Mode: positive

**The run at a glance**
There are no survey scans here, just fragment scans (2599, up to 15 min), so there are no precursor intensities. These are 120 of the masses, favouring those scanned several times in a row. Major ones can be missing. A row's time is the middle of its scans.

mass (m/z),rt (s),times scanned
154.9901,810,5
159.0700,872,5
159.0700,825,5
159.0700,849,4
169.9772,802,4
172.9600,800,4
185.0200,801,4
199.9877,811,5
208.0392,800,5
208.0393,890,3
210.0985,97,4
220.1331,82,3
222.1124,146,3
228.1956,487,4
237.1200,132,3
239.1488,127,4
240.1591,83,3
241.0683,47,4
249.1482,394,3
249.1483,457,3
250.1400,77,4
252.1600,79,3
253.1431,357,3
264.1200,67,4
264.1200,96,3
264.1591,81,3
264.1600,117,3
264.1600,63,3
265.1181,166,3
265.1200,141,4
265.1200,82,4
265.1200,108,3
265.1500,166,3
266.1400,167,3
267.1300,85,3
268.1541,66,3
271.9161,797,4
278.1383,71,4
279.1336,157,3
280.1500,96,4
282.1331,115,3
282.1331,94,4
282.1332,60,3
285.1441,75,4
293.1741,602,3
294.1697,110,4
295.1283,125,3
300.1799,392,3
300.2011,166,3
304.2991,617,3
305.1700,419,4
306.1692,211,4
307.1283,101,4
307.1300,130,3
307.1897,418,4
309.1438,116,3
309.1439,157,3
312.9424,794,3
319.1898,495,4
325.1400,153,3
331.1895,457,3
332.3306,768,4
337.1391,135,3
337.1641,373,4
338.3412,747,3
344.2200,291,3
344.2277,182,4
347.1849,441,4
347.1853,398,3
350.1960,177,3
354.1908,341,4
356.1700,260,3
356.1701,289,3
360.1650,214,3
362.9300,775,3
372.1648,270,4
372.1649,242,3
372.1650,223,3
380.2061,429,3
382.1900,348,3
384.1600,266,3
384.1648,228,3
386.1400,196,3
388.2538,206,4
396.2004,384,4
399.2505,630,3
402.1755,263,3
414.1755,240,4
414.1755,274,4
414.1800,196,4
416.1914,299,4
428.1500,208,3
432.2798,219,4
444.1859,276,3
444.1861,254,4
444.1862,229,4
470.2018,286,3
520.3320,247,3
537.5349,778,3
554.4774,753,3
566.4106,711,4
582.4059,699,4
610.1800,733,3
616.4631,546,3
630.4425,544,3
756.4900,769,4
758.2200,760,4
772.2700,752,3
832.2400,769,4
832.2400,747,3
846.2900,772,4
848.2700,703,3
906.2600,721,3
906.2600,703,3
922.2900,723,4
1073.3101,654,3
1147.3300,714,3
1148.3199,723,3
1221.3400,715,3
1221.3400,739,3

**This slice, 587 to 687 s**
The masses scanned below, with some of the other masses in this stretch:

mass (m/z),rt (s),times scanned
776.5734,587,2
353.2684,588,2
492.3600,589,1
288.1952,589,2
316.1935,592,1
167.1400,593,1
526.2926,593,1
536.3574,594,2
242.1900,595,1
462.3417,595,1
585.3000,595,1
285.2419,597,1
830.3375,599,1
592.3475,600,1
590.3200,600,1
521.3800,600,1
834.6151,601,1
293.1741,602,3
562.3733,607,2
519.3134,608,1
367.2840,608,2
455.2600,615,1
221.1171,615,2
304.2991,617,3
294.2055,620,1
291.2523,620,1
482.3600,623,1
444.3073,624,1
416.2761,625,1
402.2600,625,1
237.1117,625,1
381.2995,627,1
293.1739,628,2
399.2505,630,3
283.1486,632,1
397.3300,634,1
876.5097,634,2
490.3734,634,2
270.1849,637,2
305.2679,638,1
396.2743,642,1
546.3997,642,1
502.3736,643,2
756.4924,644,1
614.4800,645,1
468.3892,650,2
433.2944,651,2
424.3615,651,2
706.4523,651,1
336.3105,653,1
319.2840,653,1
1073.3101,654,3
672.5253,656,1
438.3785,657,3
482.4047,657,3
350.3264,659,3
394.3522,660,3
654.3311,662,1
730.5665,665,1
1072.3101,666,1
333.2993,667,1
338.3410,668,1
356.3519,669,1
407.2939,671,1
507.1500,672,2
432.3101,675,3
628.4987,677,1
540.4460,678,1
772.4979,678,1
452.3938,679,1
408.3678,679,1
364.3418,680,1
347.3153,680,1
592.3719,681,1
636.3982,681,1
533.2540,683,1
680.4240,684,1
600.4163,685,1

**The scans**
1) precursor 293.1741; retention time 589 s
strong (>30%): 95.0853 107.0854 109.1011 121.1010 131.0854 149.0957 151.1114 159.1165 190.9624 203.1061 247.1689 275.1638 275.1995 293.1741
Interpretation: The ion is C17H25O4+. Confidence 1.00.
Peak formulas, by exact mass: m/z 95.0853 C7H11+; m/z 107.0854 C8H11+; m/z 109.1011 C8H13+; m/z 131.0854 C10H11+; m/z 149.0957 C10H13O+; m/z 151.1114 C10H15O+; m/z 159.1165 C12H15+; m/z 203.1061 C13H15O2+; m/z 247.1689 C16H23O2+; m/z 275.1638 C17H23O3+; m/z 293.1741 C17H25O4+ precursor

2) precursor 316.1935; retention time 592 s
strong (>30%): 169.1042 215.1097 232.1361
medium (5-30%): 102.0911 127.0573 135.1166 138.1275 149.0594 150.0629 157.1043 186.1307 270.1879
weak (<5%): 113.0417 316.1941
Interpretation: C16H30NO3S+; most likely C16H29NO3S as [M+H]+. No structure assigned. Confidence 0.94.
Peak formulas, by exact mass: m/z 102.0911 C5H12NO+; m/z 113.0417 C6H9S+; m/z 127.0573 C7H11S+; m/z 135.1166 C10H15+; m/z 138.1275 C9H16N+; m/z 149.0594 C9H9O2+; m/z 157.1043 C9H17S+; m/z 169.1042 C10H17S+; m/z 186.1307 C10H20NS+; m/z 215.1097 C11H19O2S+; m/z 232.1361 C11H22NO2S+; m/z 270.1879 C15H28NOS+; m/z 316.1941 C16H30NO3S+ precursor

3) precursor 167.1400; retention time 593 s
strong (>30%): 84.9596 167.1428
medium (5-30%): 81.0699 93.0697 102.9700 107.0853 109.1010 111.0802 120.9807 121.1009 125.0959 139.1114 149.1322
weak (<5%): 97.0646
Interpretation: Tentative composition C11H19O+. Confidence 0.90.
Peak formulas, by exact mass: m/z 81.0699 C6H9+; m/z 93.0697 C7H9+; m/z 97.0646 C6H9O+; m/z 107.0853 C8H11+; m/z 109.1010 C8H13+; m/z 111.0802 C7H11O+; m/z 125.0959 C8H13O+; m/z 139.1114 C9H15O+; m/z 149.1322 C11H17+; m/z 167.1428 C11H19O+ precursor

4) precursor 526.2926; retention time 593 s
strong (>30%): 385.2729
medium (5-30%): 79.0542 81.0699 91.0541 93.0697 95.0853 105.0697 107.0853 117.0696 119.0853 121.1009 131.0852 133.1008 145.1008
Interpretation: Lipid: LPE 22:6 (C27H44NO7P, [M+H]+).
Peak formulas, by exact mass: m/z 79.0542 C6H7+; m/z 81.0699 C6H9+; m/z 91.0541 C7H7+; m/z 93.0697 C7H9+; m/z 95.0853 C7H11+; m/z 105.0697 C8H9+; m/z 107.0853 C8H11+; m/z 117.0696 C9H9+; m/z 119.0853 C9H11+; m/z 131.0852 C10H11+; m/z 133.1008 C10H13+; m/z 145.1008 C11H13+; m/z 385.2729 C25H37O3+

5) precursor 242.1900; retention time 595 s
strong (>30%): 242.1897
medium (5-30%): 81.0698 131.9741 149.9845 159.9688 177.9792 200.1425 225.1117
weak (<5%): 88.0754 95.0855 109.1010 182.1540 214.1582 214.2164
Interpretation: The ion is C17H24N+. This scan alone may not settle the call.

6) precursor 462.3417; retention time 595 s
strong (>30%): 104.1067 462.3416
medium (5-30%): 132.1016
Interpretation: [M+H]+ of C24H47NO7; a weak lead is LDGCC 14:0, CCCCCCCCCCCCCC(=O)OCC(O)COC(OCC[N+](C)(C)C)C(=O)[O-] or something close to it. Confidence 0.63.
Peak formulas, by exact mass: m/z 104.1067 C5H14NO+; m/z 132.1016 C6H14NO2+; m/z 462.3416 C24H48NO7+ precursor

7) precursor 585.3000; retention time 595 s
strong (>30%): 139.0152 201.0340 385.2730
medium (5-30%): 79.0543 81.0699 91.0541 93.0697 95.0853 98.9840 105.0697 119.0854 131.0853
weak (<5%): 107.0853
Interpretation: By mass alone: 131.0853 C10H11+, 119.0854 C9H11+, 105.0697 C8H9+, 95.0853 C7H11+, 93.0697 C7H9+, 91.0541 C7H7+, 81.0699 C6H9+, 79.0543 C6H7+.

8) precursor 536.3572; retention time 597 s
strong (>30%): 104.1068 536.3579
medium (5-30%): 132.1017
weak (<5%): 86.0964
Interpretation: The ion is C30H50NO7+. This scan alone may not settle the call. Confidence 0.97.
Peak formulas, by exact mass: m/z 86.0964 C5H12N+; m/z 104.1068 C5H14NO+; m/z 132.1017 C6H14NO2+; m/z 536.3579 C30H50NO7+ precursor

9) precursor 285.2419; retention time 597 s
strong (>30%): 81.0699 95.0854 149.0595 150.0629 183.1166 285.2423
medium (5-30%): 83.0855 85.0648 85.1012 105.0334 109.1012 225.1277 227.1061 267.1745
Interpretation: The ion is C17H33O3+. This scan alone may not settle the call.

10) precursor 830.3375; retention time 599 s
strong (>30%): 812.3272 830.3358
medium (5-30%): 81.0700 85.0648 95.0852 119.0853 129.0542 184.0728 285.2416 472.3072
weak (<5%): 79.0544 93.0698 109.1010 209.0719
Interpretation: Precursor loses H2O to 812.3272. By mass alone: 129.0542 C6H9O3+, 119.0853 C9H11+, 109.1010 C8H13+, 95.0852 C7H11+, 93.0698 C7H9+, 85.0648 C5H9O+, 81.0700 C6H9+, 79.0544 C6H7+.

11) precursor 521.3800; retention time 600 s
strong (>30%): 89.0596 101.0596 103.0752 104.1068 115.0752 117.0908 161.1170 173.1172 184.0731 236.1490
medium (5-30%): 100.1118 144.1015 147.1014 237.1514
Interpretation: By mass alone: 173.1172 C9H17O3+, 161.1170 C8H17O3+, 147.1014 C7H15O3+, 144.1015 C7H14NO2+, 117.0908 C6H13O2+, 115.0752 C6H11O2+, 104.1068 C5H14NO+, 103.0752 C5H11O2+, 101.0596 C5H9O2+, 100.1118 C6H14N+, 89.0596 C4H9O2+.

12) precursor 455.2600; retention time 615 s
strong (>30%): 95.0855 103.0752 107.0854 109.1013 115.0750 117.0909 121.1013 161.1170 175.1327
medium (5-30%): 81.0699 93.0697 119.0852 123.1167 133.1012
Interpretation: C22H40NaO8+; most likely C22H40O8 as [M+Na]+. No structure assigned. This scan alone may not settle the call. Confidence 0.89.
Peak formulas, by exact mass: m/z 81.0699 C6H9+; m/z 93.0697 C7H9+; m/z 95.0855 C7H11+; m/z 103.0752 C5H11O2+; m/z 107.0854 C8H11+; m/z 109.1013 C8H13+; m/z 115.0750 C6H11O2+; m/z 117.0909 C6H13O2+; m/z 119.0852 C9H11+; m/z 123.1167 C9H15+; m/z 133.1012 C10H13+; m/z 161.1170 C8H17O3+; m/z 175.1327 C9H19O3+

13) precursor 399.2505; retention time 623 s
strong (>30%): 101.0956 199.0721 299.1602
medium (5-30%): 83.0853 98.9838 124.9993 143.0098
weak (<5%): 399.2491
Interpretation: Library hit: Tri(butoxyethyl)phosphate; C18H39O7P; [M+H]+; C(COCCCC)OP(=O)(OCCOCCCC)OCCOCCCC.
Peak formulas, by exact mass: m/z 83.0853 C6H11+; m/z 98.9838 H4O4P+; m/z 101.0956 C6H13O+ from *CCOCCCC; m/z 124.9993 C2H6O4P+; m/z 143.0098 C2H8O5P+; m/z 199.0721 C6H16O5P+; m/z 299.1602 C12H28O6P+ from *OP(=O)(OCCOCCCC)OCCOCCCC; m/z 399.2491 C18H40O7P+ precursor

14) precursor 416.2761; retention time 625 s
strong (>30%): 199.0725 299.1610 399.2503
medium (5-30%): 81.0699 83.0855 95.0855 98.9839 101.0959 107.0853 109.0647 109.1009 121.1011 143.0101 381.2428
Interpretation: Appears at about the same time as scan 13, and together they fit one molecule, C18H39O7P, as [M+H]+ there and [M+NH4]+ here. Likely Tri(butoxyethyl)phosphate, CCCCOCCOP(=O)(OCCOCCCC)OCCOCCCC or a close isomer (C18H39O7P, [M+NH4]+). Confidence 0.89.
Candidates for C18H39O7P [M+NH4]+, with the chance of each: Tri(butoxyethyl)phosphate, CCCCOCCOP(=O)(OCCOCCCC)OCCOCCCC (0.41); tris[2-(2-methylpropoxy)ethyl] phosphate, CC(C)COCCOP(=O)(OCCOCC(C)C)OCCOCC(C)C (0.05); none of these (0.54)
Peak formulas, by exact mass: m/z 81.0699 C6H9+; m/z 83.0855 C6H11+; m/z 95.0855 C7H11+; m/z 98.9839 H4O4P+; m/z 101.0959 C6H13O+; m/z 107.0853 C8H11+; m/z 109.0647 C7H9O+; m/z 109.1009 C8H13+; m/z 143.0101 C2H8O5P+; m/z 199.0725 C6H16O5P+; m/z 299.1610 C12H28O6P+; m/z 399.2503 C18H40O7P+

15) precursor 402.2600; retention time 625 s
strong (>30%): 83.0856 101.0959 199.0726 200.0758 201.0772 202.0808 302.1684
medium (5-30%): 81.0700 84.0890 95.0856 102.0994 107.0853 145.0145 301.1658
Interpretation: By mass alone: 107.0853 C8H11+, 101.0959 C6H13O+, 95.0856 C7H11+, 83.0856 C6H11+, 81.0700 C6H9+.

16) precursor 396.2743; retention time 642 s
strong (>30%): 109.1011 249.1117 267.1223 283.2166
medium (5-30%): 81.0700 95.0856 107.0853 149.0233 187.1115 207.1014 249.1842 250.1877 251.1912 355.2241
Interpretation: C22H38NO5+; most likely C22H34O5 as [M+NH4]+. No structure assigned. This scan alone may not settle the call. Confidence 0.81.
Peak formulas, by exact mass: m/z 81.0700 C6H9+; m/z 95.0856 C7H11+; m/z 107.0853 C8H11+; m/z 109.1011 C8H13+; m/z 149.0233 C8H5O3+; m/z 187.1115 C13H15O+; m/z 207.1014 C12H15O3+; m/z 249.1842 C16H25O2+; m/z 267.1223 C14H19O5+

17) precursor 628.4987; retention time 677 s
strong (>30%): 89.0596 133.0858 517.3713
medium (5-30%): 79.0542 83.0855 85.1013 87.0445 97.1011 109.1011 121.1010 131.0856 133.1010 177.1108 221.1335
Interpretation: C32H70NO10+; most likely C32H66O10 as [M+NH4]+. No structure assigned. Confidence 0.79.
Candidates for C32H66O10 [M+NH4]+, with the chance of each: CCCCCCCCCCCCCCOCCOCCOCCOCCOCCOCCOCCOCCOCCO (0.46); none of these (0.54)
Peak formulas, by exact mass: m/z 79.0542 C6H7+; m/z 83.0855 C6H11+; m/z 85.1013 C6H13+; m/z 87.0445 C4H7O2+; m/z 89.0596 C4H9O2+; m/z 97.1011 C7H13+; m/z 109.1011 C8H13+; m/z 131.0856 C10H11+; m/z 133.0858 C6H13O3+; m/z 133.1010 C10H13+

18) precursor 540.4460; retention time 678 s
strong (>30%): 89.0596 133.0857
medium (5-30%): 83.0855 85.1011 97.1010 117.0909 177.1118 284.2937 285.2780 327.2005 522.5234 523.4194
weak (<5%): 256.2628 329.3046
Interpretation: [M+NH4]+ of C28H58O8; a weak lead is CCCCCCCCCCCCCCOCCOCCOCCOCCOCCOCCOCCO or something close to it. Confidence 0.52.
Peak formulas, by exact mass: m/z 83.0855 C6H11+; m/z 85.1011 C6H13+; m/z 97.1010 C7H13+; m/z 117.0909 C6H13O2+; m/z 256.2628 C16H34NO+; m/z 284.2937 C18H38NO+; m/z 285.2780 C18H37O2+; m/z 327.2005 C14H31O8+; m/z 523.4194 C28H59O8+

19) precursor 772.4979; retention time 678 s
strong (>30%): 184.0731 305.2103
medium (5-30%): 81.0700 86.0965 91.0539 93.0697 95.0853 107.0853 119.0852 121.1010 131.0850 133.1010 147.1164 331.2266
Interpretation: By mass alone: 147.1164 C11H15+, 133.1010 C10H13+, 131.0850 C10H11+, 119.0852 C9H11+, 107.0853 C8H11+, 95.0853 C7H11+, 93.0697 C7H9+, 91.0539 C7H7+, 86.0965 C5H12N+, 81.0700 C6H9+.

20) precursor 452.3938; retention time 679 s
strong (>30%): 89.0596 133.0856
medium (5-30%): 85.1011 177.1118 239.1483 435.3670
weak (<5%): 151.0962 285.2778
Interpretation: [M+NH4]+ of C24H50O6; a weak lead is CCCCCCCCCCCCCCOCCOCCOCCOCCOCCO or something close to it. Confidence 0.54. Likely class: Organooxygen compounds.
Peak formulas, by exact mass: m/z 85.1011 C6H13+; m/z 151.0962 C6H15O4+; m/z 239.1483 C10H23O6+; m/z 435.3670 C24H51O6+

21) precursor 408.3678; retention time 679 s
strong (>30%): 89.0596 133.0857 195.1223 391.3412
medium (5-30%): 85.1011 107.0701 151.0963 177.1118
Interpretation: [M+NH4]+ of C22H46O5; a weak lead is 2-[2-[2-(2-tetradecoxyethoxy)ethoxy]ethoxy]ethanol, CCCCCCCCCCCCCCOCCOCCOCCOCCO or something close to it. Confidence 0.69.
Peak formulas, by exact mass: m/z 85.1011 C6H13+; m/z 107.0701 C4H11O3+; m/z 151.0963 C6H15O4+; m/z 195.1223 C8H19O5+; m/z 391.3412 C22H47O5+

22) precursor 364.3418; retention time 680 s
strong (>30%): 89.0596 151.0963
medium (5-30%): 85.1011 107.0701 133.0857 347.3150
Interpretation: [M+NH4]+ of C20H42O4; a weak lead is 2-[2-(2-tetradecoxyethoxy)ethoxy]ethanol, CCCCCCCCCCCCCCOCCOCCOCCO or something close to it. Confidence 0.61. Likely class: Organooxygen compounds.
Peak formulas, by exact mass: m/z 85.1011 C6H13+; m/z 107.0701 C4H11O3+; m/z 151.0963 C6H15O4+; m/z 347.3150 C20H43O4+

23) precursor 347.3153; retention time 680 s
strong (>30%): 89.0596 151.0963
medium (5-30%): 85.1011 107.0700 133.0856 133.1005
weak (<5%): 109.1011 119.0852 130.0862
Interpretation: Comes out with scan 22, and the two masses fit one molecule, C20H42O4, as [M+NH4]+ there and [M+H]+ here. Likely 2-[2-(2-tetradecoxyethoxy)ethoxy]ethanol, CCCCCCCCCCCCCCOCCOCCOCCO or a close isomer (C20H42O4, [M+H]+). Confidence 0.71.
Peak formulas, by exact mass: m/z 85.1011 C6H13+; m/z 107.0700 C4H11O3+; m/z 109.1011 C8H13+; m/z 119.0852 C9H11+; m/z 133.1005 C10H13+; m/z 151.0963 C6H15O4+

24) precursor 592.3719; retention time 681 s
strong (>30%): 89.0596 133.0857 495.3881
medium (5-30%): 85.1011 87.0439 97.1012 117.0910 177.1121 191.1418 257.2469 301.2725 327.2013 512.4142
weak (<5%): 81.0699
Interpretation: [M+NH4]+ of C26H54O11S; a weak lead is CCCCCCCCCCCCOCCOCCOCCOCCOCCOCCOCCOS(=O)(=O)O or something close to it. Confidence 0.56. Likely class: Organic sulfuric acids and derivatives.
Peak formulas, by exact mass: m/z 81.0699 C6H9+; m/z 85.1011 C6H13+; m/z 87.0439 C4H7O2+; m/z 89.0596 C4H9O2+; m/z 97.1012 C7H13+; m/z 117.0910 C6H13O2+; m/z 133.0857 C6H13O3+; m/z 177.1121 C8H17O4+; m/z 191.1418 C13H19O+; m/z 257.2469 C16H33O2+; m/z 301.2725 C18H37O3+; m/z 327.2013 C14H31O8+; m/z 495.3881 C26H55O8+

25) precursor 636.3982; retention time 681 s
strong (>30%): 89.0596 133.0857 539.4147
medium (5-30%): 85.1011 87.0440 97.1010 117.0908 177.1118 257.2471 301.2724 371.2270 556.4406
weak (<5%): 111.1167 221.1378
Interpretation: Likely CCCCCCCCCCCCOCCOCCOCCOCCOCCOCCOCCOCCOS(=O)(=O)O or a close isomer (C28H58O12S, [M+NH4]+). Confidence 0.72. Likely class: Organic sulfuric acids and derivatives.
Peak formulas, by exact mass: m/z 85.1011 C6H13+; m/z 87.0440 C4H7O2+; m/z 89.0596 C4H9O2+; m/z 97.1010 C7H13+; m/z 111.1167 C8H15+; m/z 117.0908 C6H13O2+; m/z 133.0857 C6H13O3+; m/z 177.1118 C8H17O4+; m/z 221.1378 C10H21O5+; m/z 257.2471 C16H33O2+; m/z 301.2724 C18H37O3+; m/z 371.2270 C16H35O9+; m/z 539.4147 C28H59O9+

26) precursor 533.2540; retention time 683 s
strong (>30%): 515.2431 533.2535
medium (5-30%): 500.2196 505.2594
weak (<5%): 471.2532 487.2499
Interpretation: C33H33N4O3+; most likely C33H32N4O3 as [M+H]+. No structure assigned. Confidence 0.81.
Peak formulas, by exact mass: m/z 471.2532 C32H31N4+; m/z 487.2499 C32H31N4O+; m/z 500.2196 C32H28N4O2+•; m/z 505.2594 C32H33N4O2+; m/z 515.2431 C33H31N4O2+; m/z 533.2535 C33H33N4O3+ precursor

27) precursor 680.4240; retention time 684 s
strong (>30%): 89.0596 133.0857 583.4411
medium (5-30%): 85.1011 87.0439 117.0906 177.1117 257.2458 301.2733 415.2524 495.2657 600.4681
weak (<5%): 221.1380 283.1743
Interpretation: [M+NH4]+ of C30H62O13S; a weak lead is CCCCCCCCCCCCOCCOCCOCCOCCOCCOCCOCCOCCOCCOS(=O)(=O)O or something close to it. Confidence 0.59.
Peak formulas, by exact mass: m/z 85.1011 C6H13+; m/z 87.0439 C4H7O2+; m/z 89.0596 C4H9O2+; m/z 117.0906 C6H13O2+; m/z 133.0857 C6H13O3+; m/z 177.1117 C8H17O4+; m/z 221.1380 C10H21O5+; m/z 283.1743 C12H27O7+; m/z 301.2733 C18H37O3+; m/z 415.2524 C18H39O10+; m/z 583.4411 C30H63O10+

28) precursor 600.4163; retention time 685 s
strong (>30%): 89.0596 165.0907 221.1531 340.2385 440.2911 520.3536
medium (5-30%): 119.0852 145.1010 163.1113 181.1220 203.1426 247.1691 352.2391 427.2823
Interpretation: By mass alone: 163.1113 C11H15O+, 145.1010 C11H13+, 119.0852 C9H11+, 89.0596 C4H9O2+.

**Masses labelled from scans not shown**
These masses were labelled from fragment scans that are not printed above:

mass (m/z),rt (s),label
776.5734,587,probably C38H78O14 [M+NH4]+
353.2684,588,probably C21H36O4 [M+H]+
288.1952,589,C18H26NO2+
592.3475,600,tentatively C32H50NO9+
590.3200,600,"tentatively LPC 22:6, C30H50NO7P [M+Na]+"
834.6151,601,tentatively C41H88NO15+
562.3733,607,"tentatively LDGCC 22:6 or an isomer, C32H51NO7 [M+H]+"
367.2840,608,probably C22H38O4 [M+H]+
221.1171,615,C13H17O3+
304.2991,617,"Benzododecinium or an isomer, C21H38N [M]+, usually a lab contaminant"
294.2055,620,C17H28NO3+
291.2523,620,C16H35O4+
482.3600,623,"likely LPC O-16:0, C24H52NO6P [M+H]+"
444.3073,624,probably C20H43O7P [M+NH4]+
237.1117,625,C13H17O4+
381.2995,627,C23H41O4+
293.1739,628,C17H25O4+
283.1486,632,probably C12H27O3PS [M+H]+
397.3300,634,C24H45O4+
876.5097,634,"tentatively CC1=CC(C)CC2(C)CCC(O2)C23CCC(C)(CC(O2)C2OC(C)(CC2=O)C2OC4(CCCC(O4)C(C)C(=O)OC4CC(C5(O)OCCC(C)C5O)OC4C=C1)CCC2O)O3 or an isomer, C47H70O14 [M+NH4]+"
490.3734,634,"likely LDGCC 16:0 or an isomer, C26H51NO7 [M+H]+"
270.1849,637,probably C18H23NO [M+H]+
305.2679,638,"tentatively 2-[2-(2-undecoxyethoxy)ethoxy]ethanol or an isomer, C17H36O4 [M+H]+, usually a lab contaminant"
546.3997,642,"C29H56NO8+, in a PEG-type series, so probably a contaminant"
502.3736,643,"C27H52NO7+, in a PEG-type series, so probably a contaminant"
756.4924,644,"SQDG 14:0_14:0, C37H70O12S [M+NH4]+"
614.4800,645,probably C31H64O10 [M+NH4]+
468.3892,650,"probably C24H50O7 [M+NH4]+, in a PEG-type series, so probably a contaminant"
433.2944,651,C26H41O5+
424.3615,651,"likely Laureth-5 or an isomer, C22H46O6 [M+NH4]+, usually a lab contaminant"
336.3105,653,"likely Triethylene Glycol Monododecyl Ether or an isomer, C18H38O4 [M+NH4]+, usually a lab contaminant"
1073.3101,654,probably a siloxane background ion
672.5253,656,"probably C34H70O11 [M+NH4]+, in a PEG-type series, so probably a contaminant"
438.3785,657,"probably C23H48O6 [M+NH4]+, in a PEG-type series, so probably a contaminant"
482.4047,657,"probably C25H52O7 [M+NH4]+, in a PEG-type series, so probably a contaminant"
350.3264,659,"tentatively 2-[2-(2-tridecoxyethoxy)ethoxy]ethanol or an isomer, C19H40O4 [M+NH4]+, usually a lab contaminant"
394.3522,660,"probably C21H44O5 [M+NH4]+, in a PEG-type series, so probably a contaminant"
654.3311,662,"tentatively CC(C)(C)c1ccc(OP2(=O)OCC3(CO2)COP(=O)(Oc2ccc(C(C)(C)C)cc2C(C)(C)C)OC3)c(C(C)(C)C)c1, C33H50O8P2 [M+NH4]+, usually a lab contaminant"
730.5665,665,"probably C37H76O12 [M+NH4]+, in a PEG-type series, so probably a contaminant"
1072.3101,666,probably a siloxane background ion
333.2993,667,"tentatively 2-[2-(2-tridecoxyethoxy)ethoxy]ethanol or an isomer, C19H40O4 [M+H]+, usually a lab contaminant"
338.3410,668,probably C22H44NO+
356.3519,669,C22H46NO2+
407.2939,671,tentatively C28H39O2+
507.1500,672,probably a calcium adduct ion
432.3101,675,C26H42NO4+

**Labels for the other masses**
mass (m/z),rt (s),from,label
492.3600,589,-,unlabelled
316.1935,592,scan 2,probably C16H29NO3S [M+H]+
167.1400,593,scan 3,tentatively C11H19O+
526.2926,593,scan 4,"LPE 22:6, C27H44NO7P [M+H]+"
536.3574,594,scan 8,probably C30H50NO7+
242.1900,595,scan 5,probably C17H24N+
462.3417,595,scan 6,"tentatively LDGCC 14:0 or an isomer, C24H47NO7 [M+H]+"
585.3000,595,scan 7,unlabelled
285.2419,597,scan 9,probably C17H33O3+
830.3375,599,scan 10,unlabelled
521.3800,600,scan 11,unlabelled
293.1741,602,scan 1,C17H25O4+
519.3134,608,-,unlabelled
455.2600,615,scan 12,probably C22H40O8 [M+Na]+
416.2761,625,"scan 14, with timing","probably [M+NH4]+ of the molecule that gives 399.2505 (putatively Tri(butoxyethyl)phosphate), usually a lab contaminant"
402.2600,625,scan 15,unlabelled
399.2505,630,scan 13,"putatively Tri(butoxyethyl)phosphate, C18H39O7P [M+H]+, usually a lab contaminant"
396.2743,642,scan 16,probably C22H34O5 [M+NH4]+
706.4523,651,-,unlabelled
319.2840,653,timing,"probably [M+H]+ of the molecule that gives 336.3105 (likely Triethylene Glycol Monododecyl Ether or an isomer), usually a lab contaminant"
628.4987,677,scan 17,"probably C32H66O10 [M+NH4]+, in a PEG-type series, so probably a contaminant"
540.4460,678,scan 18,"tentatively CCCCCCCCCCCCCCOCCOCCOCCOCCOCCOCCOCCO or an isomer, C28H58O8 [M+NH4]+, usually a lab contaminant"
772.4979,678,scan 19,unlabelled
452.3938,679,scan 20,"tentatively CCCCCCCCCCCCCCOCCOCCOCCOCCOCCO or an isomer, C24H50O6 [M+NH4]+, usually a lab contaminant"
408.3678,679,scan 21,"tentatively 2-[2-[2-(2-tetradecoxyethoxy)ethoxy]ethoxy]ethanol or an isomer, C22H46O5 [M+NH4]+, usually a lab contaminant"
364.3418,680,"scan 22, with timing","probably [M+NH4]+ of the molecule that gives 347.3153 (likely 2-[2-(2-tetradecoxyethoxy)ethoxy]ethanol or an isomer), usually a lab contaminant"
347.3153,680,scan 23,"likely 2-[2-(2-tetradecoxyethoxy)ethoxy]ethanol or an isomer, C20H42O4 [M+H]+, usually a lab contaminant"
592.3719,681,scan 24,"tentatively CCCCCCCCCCCCOCCOCCOCCOCCOCCOCCOCCOS(=O)(=O)O or an isomer, C26H54O11S [M+NH4]+, usually a lab contaminant"
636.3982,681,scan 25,"likely CCCCCCCCCCCCOCCOCCOCCOCCOCCOCCOCCOCCOS(=O)(=O)O or an isomer, C28H58O12S [M+NH4]+, usually a lab contaminant"
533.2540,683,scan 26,probably C33H32N4O3 [M+H]+
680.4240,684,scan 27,"tentatively CCCCCCCCCCCCOCCOCCOCCOCCOCCOCCOCCOCCOCCOS(=O)(=O)O or an isomer, C30H62O13S [M+NH4]+, usually a lab contaminant"
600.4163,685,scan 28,unlabelled

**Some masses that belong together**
- At 630 s, 2 masses probably come from one molecule, putatively Tri(butoxyethyl)phosphate (C18H39O7P), usually a lab contaminant: 399.2505 [M+H]+ and 416.2761 [M+NH4]+.
- At 653 s, 2 masses probably come from one molecule, likely Triethylene Glycol Monododecyl Ether or an isomer (C18H38O4), usually a lab contaminant: 336.3105 [M+NH4]+ and 319.2840 [M+H]+.
- At 680 s, 2 masses probably come from one molecule, likely 2-[2-(2-tetradecoxyethoxy)ethoxy]ethanol or an isomer (C20H42O4), usually a lab contaminant: 347.3153 [M+H]+ and 364.3418 [M+NH4]+.